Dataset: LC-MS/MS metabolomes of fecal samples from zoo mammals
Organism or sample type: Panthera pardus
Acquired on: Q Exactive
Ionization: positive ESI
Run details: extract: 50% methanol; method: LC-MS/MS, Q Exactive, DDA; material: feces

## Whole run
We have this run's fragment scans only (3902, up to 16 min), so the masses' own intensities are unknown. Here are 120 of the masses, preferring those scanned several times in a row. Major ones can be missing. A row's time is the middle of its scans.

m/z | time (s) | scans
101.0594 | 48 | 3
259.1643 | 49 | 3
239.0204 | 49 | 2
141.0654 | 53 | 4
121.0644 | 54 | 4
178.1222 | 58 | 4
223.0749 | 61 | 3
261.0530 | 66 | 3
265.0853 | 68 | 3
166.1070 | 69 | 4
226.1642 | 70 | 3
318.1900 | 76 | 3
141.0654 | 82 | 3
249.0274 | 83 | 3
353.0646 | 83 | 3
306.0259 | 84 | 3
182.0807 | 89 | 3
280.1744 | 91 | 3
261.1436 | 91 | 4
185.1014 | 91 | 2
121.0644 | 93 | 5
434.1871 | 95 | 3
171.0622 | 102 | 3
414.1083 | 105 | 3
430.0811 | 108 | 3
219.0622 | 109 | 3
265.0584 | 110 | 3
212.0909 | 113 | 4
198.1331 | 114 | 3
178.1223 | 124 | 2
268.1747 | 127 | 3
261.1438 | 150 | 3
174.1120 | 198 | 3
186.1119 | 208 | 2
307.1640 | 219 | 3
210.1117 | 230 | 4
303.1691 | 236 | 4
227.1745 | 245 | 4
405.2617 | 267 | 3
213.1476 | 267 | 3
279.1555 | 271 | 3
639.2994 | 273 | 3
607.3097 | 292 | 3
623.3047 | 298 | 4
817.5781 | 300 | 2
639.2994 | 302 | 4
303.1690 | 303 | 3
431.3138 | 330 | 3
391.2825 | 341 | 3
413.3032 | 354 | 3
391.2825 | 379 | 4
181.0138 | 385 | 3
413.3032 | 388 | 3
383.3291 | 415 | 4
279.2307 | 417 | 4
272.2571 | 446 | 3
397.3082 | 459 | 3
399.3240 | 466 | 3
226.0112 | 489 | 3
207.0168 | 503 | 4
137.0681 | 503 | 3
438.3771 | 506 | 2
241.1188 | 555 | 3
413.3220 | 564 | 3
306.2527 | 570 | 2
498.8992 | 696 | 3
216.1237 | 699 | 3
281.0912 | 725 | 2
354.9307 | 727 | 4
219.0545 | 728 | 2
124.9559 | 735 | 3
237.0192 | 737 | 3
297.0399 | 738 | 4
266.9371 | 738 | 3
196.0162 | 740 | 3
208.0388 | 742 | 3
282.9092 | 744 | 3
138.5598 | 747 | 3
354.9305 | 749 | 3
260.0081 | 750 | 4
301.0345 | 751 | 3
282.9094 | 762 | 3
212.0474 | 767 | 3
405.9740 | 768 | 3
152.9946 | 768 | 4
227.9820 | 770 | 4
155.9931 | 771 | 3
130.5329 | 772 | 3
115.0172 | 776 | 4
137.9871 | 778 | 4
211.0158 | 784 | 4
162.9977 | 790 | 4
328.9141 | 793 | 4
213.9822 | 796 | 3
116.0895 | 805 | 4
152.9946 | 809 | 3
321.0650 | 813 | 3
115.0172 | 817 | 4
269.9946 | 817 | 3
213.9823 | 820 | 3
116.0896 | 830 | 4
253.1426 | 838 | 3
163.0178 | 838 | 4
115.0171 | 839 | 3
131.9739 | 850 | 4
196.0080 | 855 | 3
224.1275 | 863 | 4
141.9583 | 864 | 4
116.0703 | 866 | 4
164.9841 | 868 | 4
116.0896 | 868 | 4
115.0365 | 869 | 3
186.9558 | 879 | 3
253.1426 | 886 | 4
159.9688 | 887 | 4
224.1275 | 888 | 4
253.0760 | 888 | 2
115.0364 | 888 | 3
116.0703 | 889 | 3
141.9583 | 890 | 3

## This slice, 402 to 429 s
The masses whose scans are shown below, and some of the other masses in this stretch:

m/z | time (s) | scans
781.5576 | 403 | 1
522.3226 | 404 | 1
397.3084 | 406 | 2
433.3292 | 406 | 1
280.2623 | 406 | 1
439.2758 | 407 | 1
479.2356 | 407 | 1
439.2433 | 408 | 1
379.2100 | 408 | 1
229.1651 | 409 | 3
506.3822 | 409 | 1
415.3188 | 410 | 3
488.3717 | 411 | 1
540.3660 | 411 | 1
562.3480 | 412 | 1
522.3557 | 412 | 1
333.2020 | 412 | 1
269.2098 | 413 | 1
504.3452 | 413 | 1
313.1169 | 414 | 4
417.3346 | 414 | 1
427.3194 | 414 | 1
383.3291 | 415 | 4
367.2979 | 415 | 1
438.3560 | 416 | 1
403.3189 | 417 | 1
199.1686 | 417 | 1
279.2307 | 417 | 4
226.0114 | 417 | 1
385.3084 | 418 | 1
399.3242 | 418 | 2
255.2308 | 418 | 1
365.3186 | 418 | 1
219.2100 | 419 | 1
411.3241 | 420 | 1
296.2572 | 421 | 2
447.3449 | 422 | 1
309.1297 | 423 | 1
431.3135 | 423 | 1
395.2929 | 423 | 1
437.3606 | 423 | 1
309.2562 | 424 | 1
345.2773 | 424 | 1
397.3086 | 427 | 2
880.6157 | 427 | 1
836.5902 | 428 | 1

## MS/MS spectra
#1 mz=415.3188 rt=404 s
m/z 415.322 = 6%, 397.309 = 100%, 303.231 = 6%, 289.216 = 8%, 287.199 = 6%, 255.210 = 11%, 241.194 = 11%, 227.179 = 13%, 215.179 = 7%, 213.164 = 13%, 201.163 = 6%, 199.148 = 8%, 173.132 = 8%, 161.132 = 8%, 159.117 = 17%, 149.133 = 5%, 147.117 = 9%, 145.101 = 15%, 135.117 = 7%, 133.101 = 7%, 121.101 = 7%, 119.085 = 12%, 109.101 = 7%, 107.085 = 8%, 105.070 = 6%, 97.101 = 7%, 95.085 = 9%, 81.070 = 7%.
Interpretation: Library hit: trihydroxycholestanoic acid; C27H46O5; [M+H-2H2O]+; CC(CCCC(C)C1CCC2C3C(O)CC4CC(O)CCC4(C)C3CC(O)C12C)C(=O)O. Stereochemistry is not determined. Class: Lipids and lipid-like molecules > Steroids and steroid derivatives.
Assigned peaks:
m/z 415.322 precursor
m/z 397.309 C27H41O2+ (H2O lost)
m/z 303.231 C20H31O2+
m/z 289.216 C19H29O2+
m/z 287.199 C19H27O2+
m/z 255.210 C19H27+
m/z 241.194 C18H25+
m/z 227.179 C17H23+
m/z 215.179 C16H23+
m/z 213.164 C16H21+
m/z 201.163 C15H21+
m/z 199.148 C15H19+
m/z 173.132 C13H17+
m/z 161.132 C12H17+
m/z 159.117 C12H15+
m/z 149.133 C11H17+
m/z 147.117 C11H15+
m/z 145.101 C11H13+
m/z 135.117 C10H15+
m/z 133.101 C10H13+
m/z 121.101 C9H13+
m/z 119.085 C9H11+
m/z 109.101 C8H13+
m/z 107.085 C8H11+
m/z 105.070 C8H9+
m/z 95.085 C7H11+

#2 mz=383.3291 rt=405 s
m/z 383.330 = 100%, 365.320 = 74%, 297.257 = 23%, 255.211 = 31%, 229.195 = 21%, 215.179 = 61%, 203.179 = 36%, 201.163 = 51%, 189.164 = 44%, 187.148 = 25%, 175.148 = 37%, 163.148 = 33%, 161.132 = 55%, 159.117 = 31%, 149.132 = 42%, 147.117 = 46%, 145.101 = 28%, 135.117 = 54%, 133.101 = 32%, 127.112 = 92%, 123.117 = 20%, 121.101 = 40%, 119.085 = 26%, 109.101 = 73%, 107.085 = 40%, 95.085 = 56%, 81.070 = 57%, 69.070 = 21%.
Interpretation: The ion is C27H43O+. Confidence 1.00. Class: Steroids and steroid derivatives.
Candidates for C27H46O3 [M+H-2H2O]+, with the chance of each:
Dihydroxycholesterol, CC(CCCC(C)C1CCC2C3CC=C4CC(O)CCC4(C)C3CCC12C)C(O)O (0.06)
CC(CCCC(C)C1CCC2C3CC=C4CC(O)CCC4(C)C3CCC12C)COO (0.04)
not listed (0.90)
Assigned peaks:
m/z 383.330 precursor
m/z 365.320 C27H41+ (H2O lost)
m/z 297.257 C22H33+ (C5H10O lost)
m/z 255.211 C19H27+
m/z 229.195 C17H25+
m/z 215.179 C16H23+
m/z 203.179 C15H23+
m/z 201.163 C15H21+
m/z 189.164 C14H21+
m/z 187.148 C14H19+
m/z 175.148 C13H19+
m/z 163.148 C12H19+
m/z 161.132 C12H17+
m/z 159.117 C12H15+
m/z 149.132 C11H17+
m/z 147.117 C11H15+
m/z 145.101 C11H13+
m/z 135.117 C10H15+
m/z 133.101 C10H13+
m/z 127.112 C8H15O+
m/z 123.117 C9H15+
m/z 121.101 C9H13+
m/z 119.085 C9H11+
m/z 109.101 C8H13+
m/z 107.085 C8H11+
m/z 95.085 C7H11+
m/z 81.070 C6H9+
m/z 69.070 C5H9+

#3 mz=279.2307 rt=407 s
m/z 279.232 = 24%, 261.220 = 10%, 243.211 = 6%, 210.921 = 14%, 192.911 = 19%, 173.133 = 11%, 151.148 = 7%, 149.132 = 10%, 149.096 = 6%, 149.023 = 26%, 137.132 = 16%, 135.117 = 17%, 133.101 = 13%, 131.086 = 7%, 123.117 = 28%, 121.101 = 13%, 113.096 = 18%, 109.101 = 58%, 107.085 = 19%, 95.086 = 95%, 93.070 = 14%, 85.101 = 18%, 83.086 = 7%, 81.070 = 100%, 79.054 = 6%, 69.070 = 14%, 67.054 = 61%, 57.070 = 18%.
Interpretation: The ion is C18H31O2+. Confidence 1.00. Class: Fatty Acyls.
Assigned peaks:
m/z 279.232 precursor
m/z 243.211 C18H27+ (2 H2O lost)
m/z 151.148 C11H19+
m/z 149.132 C11H17+
m/z 149.096 C10H13O+
m/z 137.132 C10H17+
m/z 135.117 C10H15+
m/z 133.101 C10H13+
m/z 131.086 C10H11+
m/z 123.117 C9H15+
m/z 121.101 C9H13+
m/z 113.096 C7H13O+
m/z 109.101 C8H13+
m/z 107.085 C8H11+
m/z 95.086 C7H11+
m/z 93.070 C7H9+
m/z 85.101 C6H13+
m/z 83.086 C6H11+
m/z 81.070 C6H9+
m/z 79.054 C6H7+
m/z 69.070 C5H9+
m/z 67.054 C5H7+
m/z 57.070 C4H9+

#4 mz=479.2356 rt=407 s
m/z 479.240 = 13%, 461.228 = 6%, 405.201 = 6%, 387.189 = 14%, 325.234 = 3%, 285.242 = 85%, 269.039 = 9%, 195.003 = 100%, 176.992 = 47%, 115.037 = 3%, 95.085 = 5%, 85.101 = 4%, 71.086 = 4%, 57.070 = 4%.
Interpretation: [M+Na]+ of LPG 14:0, C20H41O9P. Confidence 0.90.
Assigned peaks:
m/z 479.240 precursor
m/z 461.228 C20H39NaO8P+ (H2O lost)
m/z 405.201 C17H35NaO7P+ (C3H6O2 lost)
m/z 387.189 C17H33NaO6P+ (C3H8O3 lost)
m/z 285.242 C17H33O3+
m/z 269.039 C6H15NaO8P+
m/z 195.003 C3H9NaO6P+
m/z 176.992 C3H7NaO5P+
m/z 95.085 C7H11+
m/z 57.070 C4H9+

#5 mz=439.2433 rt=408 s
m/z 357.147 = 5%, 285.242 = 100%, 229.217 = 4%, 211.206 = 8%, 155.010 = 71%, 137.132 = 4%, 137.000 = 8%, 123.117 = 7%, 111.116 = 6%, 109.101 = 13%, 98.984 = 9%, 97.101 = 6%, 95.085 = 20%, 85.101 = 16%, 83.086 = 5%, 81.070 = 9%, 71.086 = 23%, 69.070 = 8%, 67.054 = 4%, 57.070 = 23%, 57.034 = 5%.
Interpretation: Comes out with scan 4, and the two masses fit one molecule, C20H41O9P, as [M+Na]+ there and [M+H-H2O]+ here. The ion is then C20H40O8P+.
Assigned peaks:
m/z 285.242 C17H33O3+
m/z 229.217 C14H29O2+
m/z 211.206 C14H27O+
m/z 155.010 C3H8O5P+
m/z 137.000 C3H6O4P+
m/z 123.117 C9H15+
m/z 111.116 C8H15+
m/z 109.101 C8H13+
m/z 98.984 H4O4P+
m/z 97.101 C7H13+
m/z 95.085 C7H11+
m/z 85.101 C6H13+
m/z 83.086 C6H11+
m/z 81.070 C6H9+
m/z 71.086 C5H11+
m/z 69.070 C5H9+
m/z 67.054 C5H7+
m/z 57.070 C4H9+
m/z 57.034 C3H5O+

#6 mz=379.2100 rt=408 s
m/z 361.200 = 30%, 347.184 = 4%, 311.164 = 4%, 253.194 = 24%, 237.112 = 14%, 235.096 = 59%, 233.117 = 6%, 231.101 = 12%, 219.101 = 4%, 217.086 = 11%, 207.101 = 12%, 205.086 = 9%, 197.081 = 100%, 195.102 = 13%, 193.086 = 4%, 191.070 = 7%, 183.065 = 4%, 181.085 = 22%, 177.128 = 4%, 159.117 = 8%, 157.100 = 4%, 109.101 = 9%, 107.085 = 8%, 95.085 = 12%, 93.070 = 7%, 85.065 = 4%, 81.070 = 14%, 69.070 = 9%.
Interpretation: Likely formula C21H30O6 ([M+H]+, ion C21H31O6+). Confidence 0.70.
Candidates for C21H30O6 [M+H]+, with the chance of each:
CCCCCCCCCC(=CC1=C(C)C(=O)C(OC)=C(OC)C1=O)C(=O)O (0.36)
not listed (0.64)
Assigned peaks:
m/z 361.200 C21H29O5+ (H2O lost)
m/z 347.184 C20H27O5+ (CH4O lost)
m/z 253.194 C19H25+
m/z 237.112 C13H17O4+
m/z 235.096 C13H15O4+
m/z 233.117 C14H17O3+
m/z 231.101 C14H15O3+
m/z 217.086 C13H13O3+
m/z 207.101 C12H15O3+
m/z 205.086 C12H13O3+
m/z 197.081 C10H13O4+
m/z 195.102 C11H15O3+
m/z 193.086 C11H13O3+
m/z 191.070 C11H11O3+
m/z 183.065 C9H11O4+
m/z 181.085 C10H13O3+
m/z 177.128 C12H17O+
m/z 159.117 C12H15+
m/z 109.101 C8H13+
m/z 107.085 C8H11+
m/z 95.085 C7H11+
m/z 93.070 C7H9+
m/z 81.070 C6H9+
m/z 69.070 C5H9+

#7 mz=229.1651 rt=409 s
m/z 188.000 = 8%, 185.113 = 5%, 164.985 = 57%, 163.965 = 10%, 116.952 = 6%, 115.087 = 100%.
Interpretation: The ion is C10H21N4O2+. Confidence 0.99.
Assigned peaks:
m/z 115.087 C5H11N2O+

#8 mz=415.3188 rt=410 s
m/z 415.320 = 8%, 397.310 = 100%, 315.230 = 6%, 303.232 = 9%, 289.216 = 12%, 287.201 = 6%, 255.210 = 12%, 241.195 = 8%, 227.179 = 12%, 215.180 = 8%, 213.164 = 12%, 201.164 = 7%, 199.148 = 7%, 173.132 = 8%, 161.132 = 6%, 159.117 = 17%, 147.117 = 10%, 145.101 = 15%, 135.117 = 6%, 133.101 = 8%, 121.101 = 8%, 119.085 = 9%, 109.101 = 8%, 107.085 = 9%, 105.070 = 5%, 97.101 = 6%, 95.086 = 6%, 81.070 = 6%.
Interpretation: [M+H-2H2O]+ of trihydroxycholestanoic acid (C27H46O5); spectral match. CC(CCCC(C)C1CCC2C3C(O)CC4CC(O)CCC4(C)C3CC(O)C12C)C(=O)O Stereochemistry is not determined. (Steroids and steroid derivatives).
Assigned peaks:
m/z 415.320 precursor
m/z 397.310 C27H41O2+ (H2O lost)
m/z 315.230 C21H31O2+
m/z 303.232 C20H31O2+
m/z 289.216 C19H29O2+
m/z 287.201 C19H27O2+
m/z 255.210 C19H27+
m/z 241.195 C18H25+
m/z 227.179 C17H23+
m/z 215.180 C16H23+
m/z 213.164 C16H21+
m/z 201.164 C15H21+
m/z 199.148 C15H19+
m/z 173.132 C13H17+
m/z 161.132 C12H17+
m/z 159.117 C12H15+
m/z 147.117 C11H15+
m/z 145.101 C11H13+
m/z 135.117 C10H15+
m/z 133.101 C10H13+
m/z 121.101 C9H13+
m/z 119.085 C9H11+
m/z 109.101 C8H13+
m/z 107.085 C8H11+
m/z 105.070 C8H9+
m/z 95.086 C7H11+

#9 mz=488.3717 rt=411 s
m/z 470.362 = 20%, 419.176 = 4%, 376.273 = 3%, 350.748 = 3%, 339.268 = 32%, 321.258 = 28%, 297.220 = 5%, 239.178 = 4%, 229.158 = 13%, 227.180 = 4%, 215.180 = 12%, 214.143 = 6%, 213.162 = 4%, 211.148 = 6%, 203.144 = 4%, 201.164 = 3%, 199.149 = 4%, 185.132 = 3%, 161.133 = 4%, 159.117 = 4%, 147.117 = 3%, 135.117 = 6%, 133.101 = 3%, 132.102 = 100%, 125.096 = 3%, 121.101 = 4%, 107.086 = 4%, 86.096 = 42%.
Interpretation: The ion is C30H50NO4+. Confidence 1.00. Class: Steroids and steroid derivatives.
Assigned peaks:
m/z 470.362 C30H48NO3+ (H2O lost)
m/z 339.268 C24H35O+
m/z 297.220 C21H29O+
m/z 229.158 C16H21O+
m/z 227.180 C17H23+
m/z 215.180 C16H23+
m/z 214.143 C11H20NO3+
m/z 211.148 C16H19+
m/z 161.133 C12H17+
m/z 135.117 C10H15+
m/z 132.102 C6H14NO2+
m/z 86.096 C5H12N+

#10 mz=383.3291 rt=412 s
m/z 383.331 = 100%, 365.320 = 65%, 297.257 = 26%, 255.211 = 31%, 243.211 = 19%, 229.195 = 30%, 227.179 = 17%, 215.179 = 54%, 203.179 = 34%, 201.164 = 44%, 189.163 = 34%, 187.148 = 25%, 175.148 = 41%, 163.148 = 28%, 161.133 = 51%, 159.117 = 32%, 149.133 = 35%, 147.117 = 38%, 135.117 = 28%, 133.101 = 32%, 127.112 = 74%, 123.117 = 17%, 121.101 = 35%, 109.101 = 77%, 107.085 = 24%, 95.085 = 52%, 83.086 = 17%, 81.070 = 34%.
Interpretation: The ion is C27H43O+. Confidence 1.00. Class: Steroids and steroid derivatives.
Candidates for C27H46O3 [M+H-2H2O]+, with the chance of each:
Dihydroxycholesterol, CC(CCCC(C)C1CCC2C3CC=C4CC(O)CCC4(C)C3CCC12C)C(O)O (0.06)
CC(CCCC(C)C1CCC2C3CC=C4CC(O)CCC4(C)C3CCC12C)COO (0.04)
not listed (0.90)
Assigned peaks:
m/z 383.331 precursor
m/z 365.320 C27H41+ (H2O lost)
m/z 297.257 C22H33+ (C5H10O lost)
m/z 255.211 C19H27+
m/z 243.211 C18H27+
m/z 229.195 C17H25+
m/z 227.179 C17H23+
m/z 215.179 C16H23+
m/z 203.179 C15H23+
m/z 201.164 C15H21+
m/z 189.163 C14H21+
m/z 187.148 C14H19+
m/z 175.148 C13H19+
m/z 163.148 C12H19+
m/z 161.133 C12H17+
m/z 159.117 C12H15+
m/z 149.133 C11H17+
m/z 147.117 C11H15+
m/z 135.117 C10H15+
m/z 133.101 C10H13+
m/z 127.112 C8H15O+
m/z 123.117 C9H15+
m/z 121.101 C9H13+
m/z 109.101 C8H13+
m/z 107.085 C8H11+
m/z 95.085 C7H11+
m/z 83.086 C6H11+
m/z 81.070 C6H9+

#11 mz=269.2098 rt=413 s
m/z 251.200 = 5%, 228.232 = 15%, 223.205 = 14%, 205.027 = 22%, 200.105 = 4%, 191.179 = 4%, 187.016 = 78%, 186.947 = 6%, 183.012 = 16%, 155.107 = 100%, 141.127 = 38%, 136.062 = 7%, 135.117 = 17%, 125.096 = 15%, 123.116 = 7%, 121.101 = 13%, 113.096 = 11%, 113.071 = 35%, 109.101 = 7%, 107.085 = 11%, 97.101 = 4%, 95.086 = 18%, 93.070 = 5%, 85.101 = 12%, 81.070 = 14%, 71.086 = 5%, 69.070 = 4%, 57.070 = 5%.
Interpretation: The ion is C16H29O3+. Confidence 0.94.
Assigned peaks:
m/z 251.200 C16H27O2+ (H2O lost)
m/z 223.205 C15H27O+ (CH2O2 lost)
m/z 155.107 C9H15O2+
m/z 141.127 C9H17O+
m/z 135.117 C10H15+
m/z 125.096 C8H13O+
m/z 123.116 C9H15+
m/z 121.101 C9H13+
m/z 113.096 C7H13O+
m/z 109.101 C8H13+
m/z 107.085 C8H11+
m/z 97.101 C7H13+
m/z 95.086 C7H11+
m/z 93.070 C7H9+
m/z 85.101 C6H13+
m/z 81.070 C6H9+
m/z 71.086 C5H11+
m/z 57.070 C4H9+

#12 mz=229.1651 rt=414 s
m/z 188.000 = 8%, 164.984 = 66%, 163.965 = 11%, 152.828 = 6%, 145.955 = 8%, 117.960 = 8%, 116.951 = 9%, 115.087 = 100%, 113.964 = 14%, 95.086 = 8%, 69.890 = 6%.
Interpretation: The ion is C10H21N4O2+. Confidence 0.99.
Assigned peaks:
m/z 115.087 C5H11N2O+
m/z 95.086 C7H11+

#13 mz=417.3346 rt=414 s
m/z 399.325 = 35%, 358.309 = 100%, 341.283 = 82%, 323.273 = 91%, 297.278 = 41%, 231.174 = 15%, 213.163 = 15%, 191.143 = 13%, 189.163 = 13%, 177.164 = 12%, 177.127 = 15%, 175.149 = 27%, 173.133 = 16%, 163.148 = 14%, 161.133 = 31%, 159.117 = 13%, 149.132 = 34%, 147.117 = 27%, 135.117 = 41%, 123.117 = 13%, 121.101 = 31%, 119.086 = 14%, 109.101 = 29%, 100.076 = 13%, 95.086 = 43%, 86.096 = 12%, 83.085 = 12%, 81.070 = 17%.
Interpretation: Losses from the precursor: H2O to 399.325. Low-mass fragments fit 163.148 C12H19+, 161.133 C12H17+, 159.117 C12H15+, 149.132 C11H17+, 147.117 C11H15+, 135.117 C10H15+, 123.117 C9H15+, 121.101 C9H13+, 119.086 C9H11+, 109.101 C8H13+, 100.076 C5H10NO+, 95.086 C7H11+, 86.096 C5H12N+, 83.085 C6H11+, 81.070 C6H9+.

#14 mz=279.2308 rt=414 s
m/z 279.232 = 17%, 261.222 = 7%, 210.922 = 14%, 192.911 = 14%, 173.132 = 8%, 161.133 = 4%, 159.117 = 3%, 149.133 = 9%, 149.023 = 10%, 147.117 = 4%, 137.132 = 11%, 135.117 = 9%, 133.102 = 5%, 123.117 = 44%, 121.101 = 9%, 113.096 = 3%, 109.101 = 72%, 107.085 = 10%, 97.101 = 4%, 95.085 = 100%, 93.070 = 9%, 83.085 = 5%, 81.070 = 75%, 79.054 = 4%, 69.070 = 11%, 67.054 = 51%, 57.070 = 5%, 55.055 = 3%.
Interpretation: The ion is C18H31O2+. Confidence 1.00. Class: Fatty Acyls.
Assigned peaks:
m/z 279.232 precursor
m/z 261.222 C18H29O+ (H2O lost)
m/z 149.133 C11H17+
m/z 137.132 C10H17+
m/z 135.117 C10H15+
m/z 133.102 C10H13+
m/z 123.117 C9H15+
m/z 121.101 C9H13+
m/z 109.101 C8H13+
m/z 107.085 C8H11+
m/z 95.085 C7H11+
m/z 93.070 C7H9+
m/z 83.085 C6H11+
m/z 81.070 C6H9+
m/z 69.070 C5H9+
m/z 67.054 C5H7+
m/z 57.070 C4H9+

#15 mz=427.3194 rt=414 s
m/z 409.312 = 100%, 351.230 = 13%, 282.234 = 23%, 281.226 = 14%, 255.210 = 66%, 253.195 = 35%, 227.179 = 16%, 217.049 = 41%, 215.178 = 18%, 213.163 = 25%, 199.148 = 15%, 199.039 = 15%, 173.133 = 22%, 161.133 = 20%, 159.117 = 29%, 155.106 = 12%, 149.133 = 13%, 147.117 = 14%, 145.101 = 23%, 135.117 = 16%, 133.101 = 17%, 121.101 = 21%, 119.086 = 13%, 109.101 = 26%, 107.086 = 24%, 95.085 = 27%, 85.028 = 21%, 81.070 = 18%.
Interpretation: The ion is C28H43O3+. Confidence 1.00. Class: Steroids and steroid derivatives.
Assigned peaks:
m/z 282.234 C21H30+•
m/z 281.226 C21H29+
m/z 255.210 C19H27+
m/z 253.195 C19H25+
m/z 227.179 C17H23+
m/z 215.178 C16H23+
m/z 213.163 C16H21+
m/z 199.148 C15H19+
m/z 173.133 C13H17+
m/z 161.133 C12H17+
m/z 159.117 C12H15+
m/z 155.106 C9H15O2+
m/z 149.133 C11H17+
m/z 147.117 C11H15+
m/z 145.101 C11H13+
m/z 135.117 C10H15+
m/z 133.101 C10H13+
m/z 121.101 C9H13+
m/z 119.086 C9H11+
m/z 109.101 C8H13+
m/z 107.086 C8H11+
m/z 95.085 C7H11+
m/z 85.028 C4H5O2+
m/z 81.070 C6H9+

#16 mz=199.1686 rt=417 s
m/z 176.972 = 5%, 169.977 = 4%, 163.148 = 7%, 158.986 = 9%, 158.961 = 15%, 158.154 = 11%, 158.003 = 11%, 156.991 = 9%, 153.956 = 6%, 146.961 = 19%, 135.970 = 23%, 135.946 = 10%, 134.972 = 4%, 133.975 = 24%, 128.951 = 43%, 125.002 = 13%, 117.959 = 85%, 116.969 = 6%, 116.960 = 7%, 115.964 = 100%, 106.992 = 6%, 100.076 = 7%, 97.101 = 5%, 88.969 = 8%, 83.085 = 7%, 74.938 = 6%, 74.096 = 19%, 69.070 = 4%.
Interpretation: Tentative composition C12H23O2+. This spectrum alone may not be enough to confirm it. Some main peaks are unassigned, so the spectrum may be mixed.

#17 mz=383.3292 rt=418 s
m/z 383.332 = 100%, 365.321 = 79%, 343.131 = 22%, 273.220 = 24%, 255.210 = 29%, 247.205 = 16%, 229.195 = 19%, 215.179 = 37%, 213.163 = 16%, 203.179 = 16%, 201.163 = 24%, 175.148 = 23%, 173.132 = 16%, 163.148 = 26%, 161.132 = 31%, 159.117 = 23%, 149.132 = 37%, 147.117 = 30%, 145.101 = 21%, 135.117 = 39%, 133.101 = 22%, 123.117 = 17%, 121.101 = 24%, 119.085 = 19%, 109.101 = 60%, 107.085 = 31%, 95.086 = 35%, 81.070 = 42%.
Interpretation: The ion is C27H43O+. Confidence 1.00. Class: Steroids and steroid derivatives.
Assigned peaks:
m/z 383.332 precursor
m/z 365.321 C27H41+ (H2O lost)
m/z 273.220 C19H29O+
m/z 255.210 C19H27+
m/z 247.205 C17H27O+
m/z 229.195 C17H25+
m/z 215.179 C16H23+
m/z 213.163 C16H21+
m/z 203.179 C15H23+
m/z 201.163 C15H21+
m/z 175.148 C13H19+
m/z 173.132 C13H17+
m/z 163.148 C12H19+
m/z 161.132 C12H17+
m/z 159.117 C12H15+
m/z 149.132 C11H17+
m/z 147.117 C11H15+
m/z 145.101 C11H13+
m/z 135.117 C10H15+
m/z 133.101 C10H13+
m/z 123.117 C9H15+
m/z 121.101 C9H13+
m/z 119.085 C9H11+
m/z 109.101 C8H13+
m/z 107.085 C8H11+
m/z 95.086 C7H11+
m/z 81.070 C6H9+

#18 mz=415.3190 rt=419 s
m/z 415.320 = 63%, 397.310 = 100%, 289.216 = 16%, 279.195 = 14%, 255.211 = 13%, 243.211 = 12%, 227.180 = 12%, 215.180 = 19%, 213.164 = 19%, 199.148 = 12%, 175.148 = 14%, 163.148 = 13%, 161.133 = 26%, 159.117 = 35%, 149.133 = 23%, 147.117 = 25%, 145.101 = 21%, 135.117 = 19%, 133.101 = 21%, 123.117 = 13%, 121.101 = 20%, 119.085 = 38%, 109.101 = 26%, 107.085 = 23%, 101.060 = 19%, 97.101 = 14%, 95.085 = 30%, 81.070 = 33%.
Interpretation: The ion is C27H43O3+. Confidence 1.00. Class: Steroids and steroid derivatives.
Assigned peaks:
m/z 415.320 precursor
m/z 397.310 C27H41O2+ (H2O lost)
m/z 289.216 C19H29O2+
m/z 279.195 C17H27O3+
m/z 255.211 C19H27+
m/z 243.211 C18H27+
m/z 227.180 C17H23+
m/z 215.180 C16H23+
m/z 213.164 C16H21+
m/z 199.148 C15H19+
m/z 175.148 C13H19+
m/z 163.148 C12H19+
m/z 161.133 C12H17+
m/z 159.117 C12H15+
m/z 149.133 C11H17+
m/z 147.117 C11H15+
m/z 145.101 C11H13+
m/z 135.117 C10H15+
m/z 133.101 C10H13+
m/z 123.117 C9H15+
m/z 121.101 C9H13+
m/z 119.085 C9H11+
m/z 109.101 C8H13+
m/z 107.085 C8H11+
m/z 101.060 C5H9O2+
m/z 97.101 C7H13+
m/z 95.085 C7H11+
m/z 81.070 C6H9+

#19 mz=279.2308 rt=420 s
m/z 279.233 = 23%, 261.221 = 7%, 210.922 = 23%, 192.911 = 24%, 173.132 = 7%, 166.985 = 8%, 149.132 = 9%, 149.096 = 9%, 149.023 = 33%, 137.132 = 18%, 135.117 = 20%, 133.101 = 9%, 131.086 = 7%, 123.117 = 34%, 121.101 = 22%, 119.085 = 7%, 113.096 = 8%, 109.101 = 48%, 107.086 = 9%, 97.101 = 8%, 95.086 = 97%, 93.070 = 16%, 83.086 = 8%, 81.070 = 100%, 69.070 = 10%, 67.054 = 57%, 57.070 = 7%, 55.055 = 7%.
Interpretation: The ion is C18H31O2+. Confidence 1.00. Class: Fatty Acyls.
Assigned peaks:
m/z 279.233 precursor
m/z 261.221 C18H29O+ (H2O lost)
m/z 149.132 C11H17+
m/z 149.096 C10H13O+
m/z 137.132 C10H17+
m/z 135.117 C10H15+
m/z 133.101 C10H13+
m/z 131.086 C10H11+
m/z 123.117 C9H15+
m/z 121.101 C9H13+
m/z 119.085 C9H11+
m/z 113.096 C7H13O+
m/z 109.101 C8H13+
m/z 107.086 C8H11+
m/z 97.101 C7H13+
m/z 95.086 C7H11+
m/z 93.070 C7H9+
m/z 83.086 C6H11+
m/z 81.070 C6H9+
m/z 69.070 C5H9+
m/z 67.054 C5H7+
m/z 57.070 C4H9+
m/z 55.055 C4H7+

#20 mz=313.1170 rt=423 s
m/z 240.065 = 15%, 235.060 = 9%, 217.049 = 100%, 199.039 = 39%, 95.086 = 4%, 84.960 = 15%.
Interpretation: Tentative formulas, best first: C17H17N2O4+ 0.80. Top candidate: [M+H]+ of C17H16N2O4. If C17H17N2O4+: peaks explained: 240.065 C14H10NO3+, 217.049 C12H9O4+, 199.039 C12H7O3+.

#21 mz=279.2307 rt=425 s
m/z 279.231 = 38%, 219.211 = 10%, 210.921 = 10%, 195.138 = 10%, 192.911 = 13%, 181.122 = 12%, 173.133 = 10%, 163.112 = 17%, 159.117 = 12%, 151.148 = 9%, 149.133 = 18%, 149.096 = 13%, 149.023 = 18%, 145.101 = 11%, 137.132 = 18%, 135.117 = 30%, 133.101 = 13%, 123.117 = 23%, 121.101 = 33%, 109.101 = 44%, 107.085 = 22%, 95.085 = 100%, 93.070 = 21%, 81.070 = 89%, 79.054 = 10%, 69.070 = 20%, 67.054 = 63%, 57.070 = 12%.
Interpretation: The ion is C18H31O2+. Confidence 1.00. Class: Fatty Acyls.
Assigned peaks:
m/z 279.231 precursor
m/z 219.211 C16H27+ (C2H4O2 lost)
m/z 195.138 C12H19O2+ (C6H12 lost)
m/z 181.122 C11H17O2+ (C7H14 lost)
m/z 163.112 C11H15O+
m/z 151.148 C11H19+
m/z 149.133 C11H17+
m/z 149.096 C10H13O+
m/z 145.101 C11H13+
m/z 137.132 C10H17+
m/z 135.117 C10H15+
m/z 133.101 C10H13+
m/z 123.117 C9H15+
m/z 121.101 C9H13+
m/z 109.101 C8H13+
m/z 107.085 C8H11+
m/z 95.085 C7H11+
m/z 93.070 C7H9+
m/z 81.070 C6H9+
m/z 79.054 C6H7+
m/z 69.070 C5H9+
m/z 67.054 C5H7+
m/z 57.070 C4H9+

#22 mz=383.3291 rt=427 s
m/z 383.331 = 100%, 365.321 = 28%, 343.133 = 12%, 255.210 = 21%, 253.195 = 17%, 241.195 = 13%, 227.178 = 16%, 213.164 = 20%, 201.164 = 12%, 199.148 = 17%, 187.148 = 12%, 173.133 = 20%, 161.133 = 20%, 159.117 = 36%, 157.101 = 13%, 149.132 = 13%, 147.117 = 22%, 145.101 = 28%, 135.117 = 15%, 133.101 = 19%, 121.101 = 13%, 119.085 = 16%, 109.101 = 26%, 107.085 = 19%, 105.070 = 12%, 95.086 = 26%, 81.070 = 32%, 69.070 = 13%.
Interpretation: The ion is C27H43O+. Confidence 1.00. Class: Steroids and steroid derivatives.
Assigned peaks:
m/z 383.331 precursor
m/z 365.321 C27H41+ (H2O lost)
m/z 253.195 C19H25+
m/z 241.195 C18H25+
m/z 213.164 C16H21+
m/z 201.164 C15H21+
m/z 199.148 C15H19+
m/z 187.148 C14H19+
m/z 173.133 C13H17+
m/z 161.133 C12H17+
m/z 159.117 C12H15+
m/z 157.101 C12H13+
m/z 149.132 C11H17+
m/z 147.117 C11H15+
m/z 145.101 C11H13+
m/z 135.117 C10H15+
m/z 133.101 C10H13+
m/z 121.101 C9H13+
m/z 119.085 C9H11+
m/z 109.101 C8H13+
m/z 107.085 C8H11+
m/z 105.070 C8H9+
m/z 95.086 C7H11+
m/z 81.070 C6H9+
m/z 69.070 C5H9+

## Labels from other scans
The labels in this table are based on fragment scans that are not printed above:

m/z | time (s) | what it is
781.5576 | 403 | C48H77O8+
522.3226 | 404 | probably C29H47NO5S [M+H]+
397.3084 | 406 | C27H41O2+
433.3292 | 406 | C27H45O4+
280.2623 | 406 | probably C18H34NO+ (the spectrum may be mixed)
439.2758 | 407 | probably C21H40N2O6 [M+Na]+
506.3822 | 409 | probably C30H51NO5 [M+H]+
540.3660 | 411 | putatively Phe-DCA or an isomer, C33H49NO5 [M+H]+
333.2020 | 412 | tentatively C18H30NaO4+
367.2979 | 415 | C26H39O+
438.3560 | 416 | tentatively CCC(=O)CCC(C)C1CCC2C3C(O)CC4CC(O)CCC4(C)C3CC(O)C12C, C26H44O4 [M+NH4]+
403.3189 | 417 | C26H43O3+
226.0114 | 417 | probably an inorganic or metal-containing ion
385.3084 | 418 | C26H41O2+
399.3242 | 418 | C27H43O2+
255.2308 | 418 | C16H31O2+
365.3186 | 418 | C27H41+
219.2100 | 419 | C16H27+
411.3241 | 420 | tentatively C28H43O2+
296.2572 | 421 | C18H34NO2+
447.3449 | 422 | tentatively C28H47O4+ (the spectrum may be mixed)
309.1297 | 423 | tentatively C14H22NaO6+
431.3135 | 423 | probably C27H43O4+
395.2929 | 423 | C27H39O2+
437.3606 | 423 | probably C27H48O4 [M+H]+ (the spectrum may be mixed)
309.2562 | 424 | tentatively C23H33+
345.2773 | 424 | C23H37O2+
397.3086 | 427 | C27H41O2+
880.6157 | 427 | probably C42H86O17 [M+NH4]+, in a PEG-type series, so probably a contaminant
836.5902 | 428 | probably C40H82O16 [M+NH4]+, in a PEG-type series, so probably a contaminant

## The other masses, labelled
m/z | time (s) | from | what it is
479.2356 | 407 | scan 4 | LPG 14:0, C20H41O9P [M+Na]+
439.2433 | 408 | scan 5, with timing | probably [M+H-H2O]+ of the molecule that gives 479.2356 (LPG 14:0)
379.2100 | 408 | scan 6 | probably C21H30O6 [M+H]+
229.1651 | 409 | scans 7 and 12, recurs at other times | C10H21N4O2+ (perhaps background, or a peak's tail)
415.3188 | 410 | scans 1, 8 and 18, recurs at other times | putatively trihydroxycholestanoic acid, C27H46O5 [M+H-2H2O]+ (perhaps background, or a peak's tail)
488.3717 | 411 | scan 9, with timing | probably [M+H-H2O]+ of the molecule that gives 506.3822 (C30H51NO5)
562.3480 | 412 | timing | probably [M+Na]+ of the molecule that gives 540.3660 (putatively Phe-DCA or an isomer)
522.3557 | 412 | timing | probably [M+H-H2O]+ of the molecule that gives 540.3660 (putatively Phe-DCA or an isomer)
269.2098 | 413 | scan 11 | C16H29O3+
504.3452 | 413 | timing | probably [M+H-2H2O]+ of the molecule that gives 540.3660 (putatively Phe-DCA or an isomer)
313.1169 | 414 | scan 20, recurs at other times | unknown (perhaps background, or a peak's tail)
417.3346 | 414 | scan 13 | unknown
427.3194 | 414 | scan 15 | C28H43O3+
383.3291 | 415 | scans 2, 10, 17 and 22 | C27H43O+
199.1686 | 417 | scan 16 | tentatively C12H23O2+ (the spectrum may be mixed)
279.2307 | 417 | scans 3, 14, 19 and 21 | C18H31O2+

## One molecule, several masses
- At 407 s, 2 masses probably come from one molecule, LPG 14:0 (C20H41O9P): 479.2356 [M+Na]+ and 439.2433 [M+H-H2O]+.
- At 409 s, 2 masses probably come from one molecule, C30H51NO5: 506.3822 [M+H]+ and 488.3717 [M+H-H2O]+.
- At 411 s, 4 masses probably come from one molecule, putatively Phe-DCA or an isomer (C33H49NO5): 540.3660 [M+H]+, 562.3480 [M+Na]+, 522.3557 [M+H-H2O]+ and 504.3452 [M+H-2H2O]+.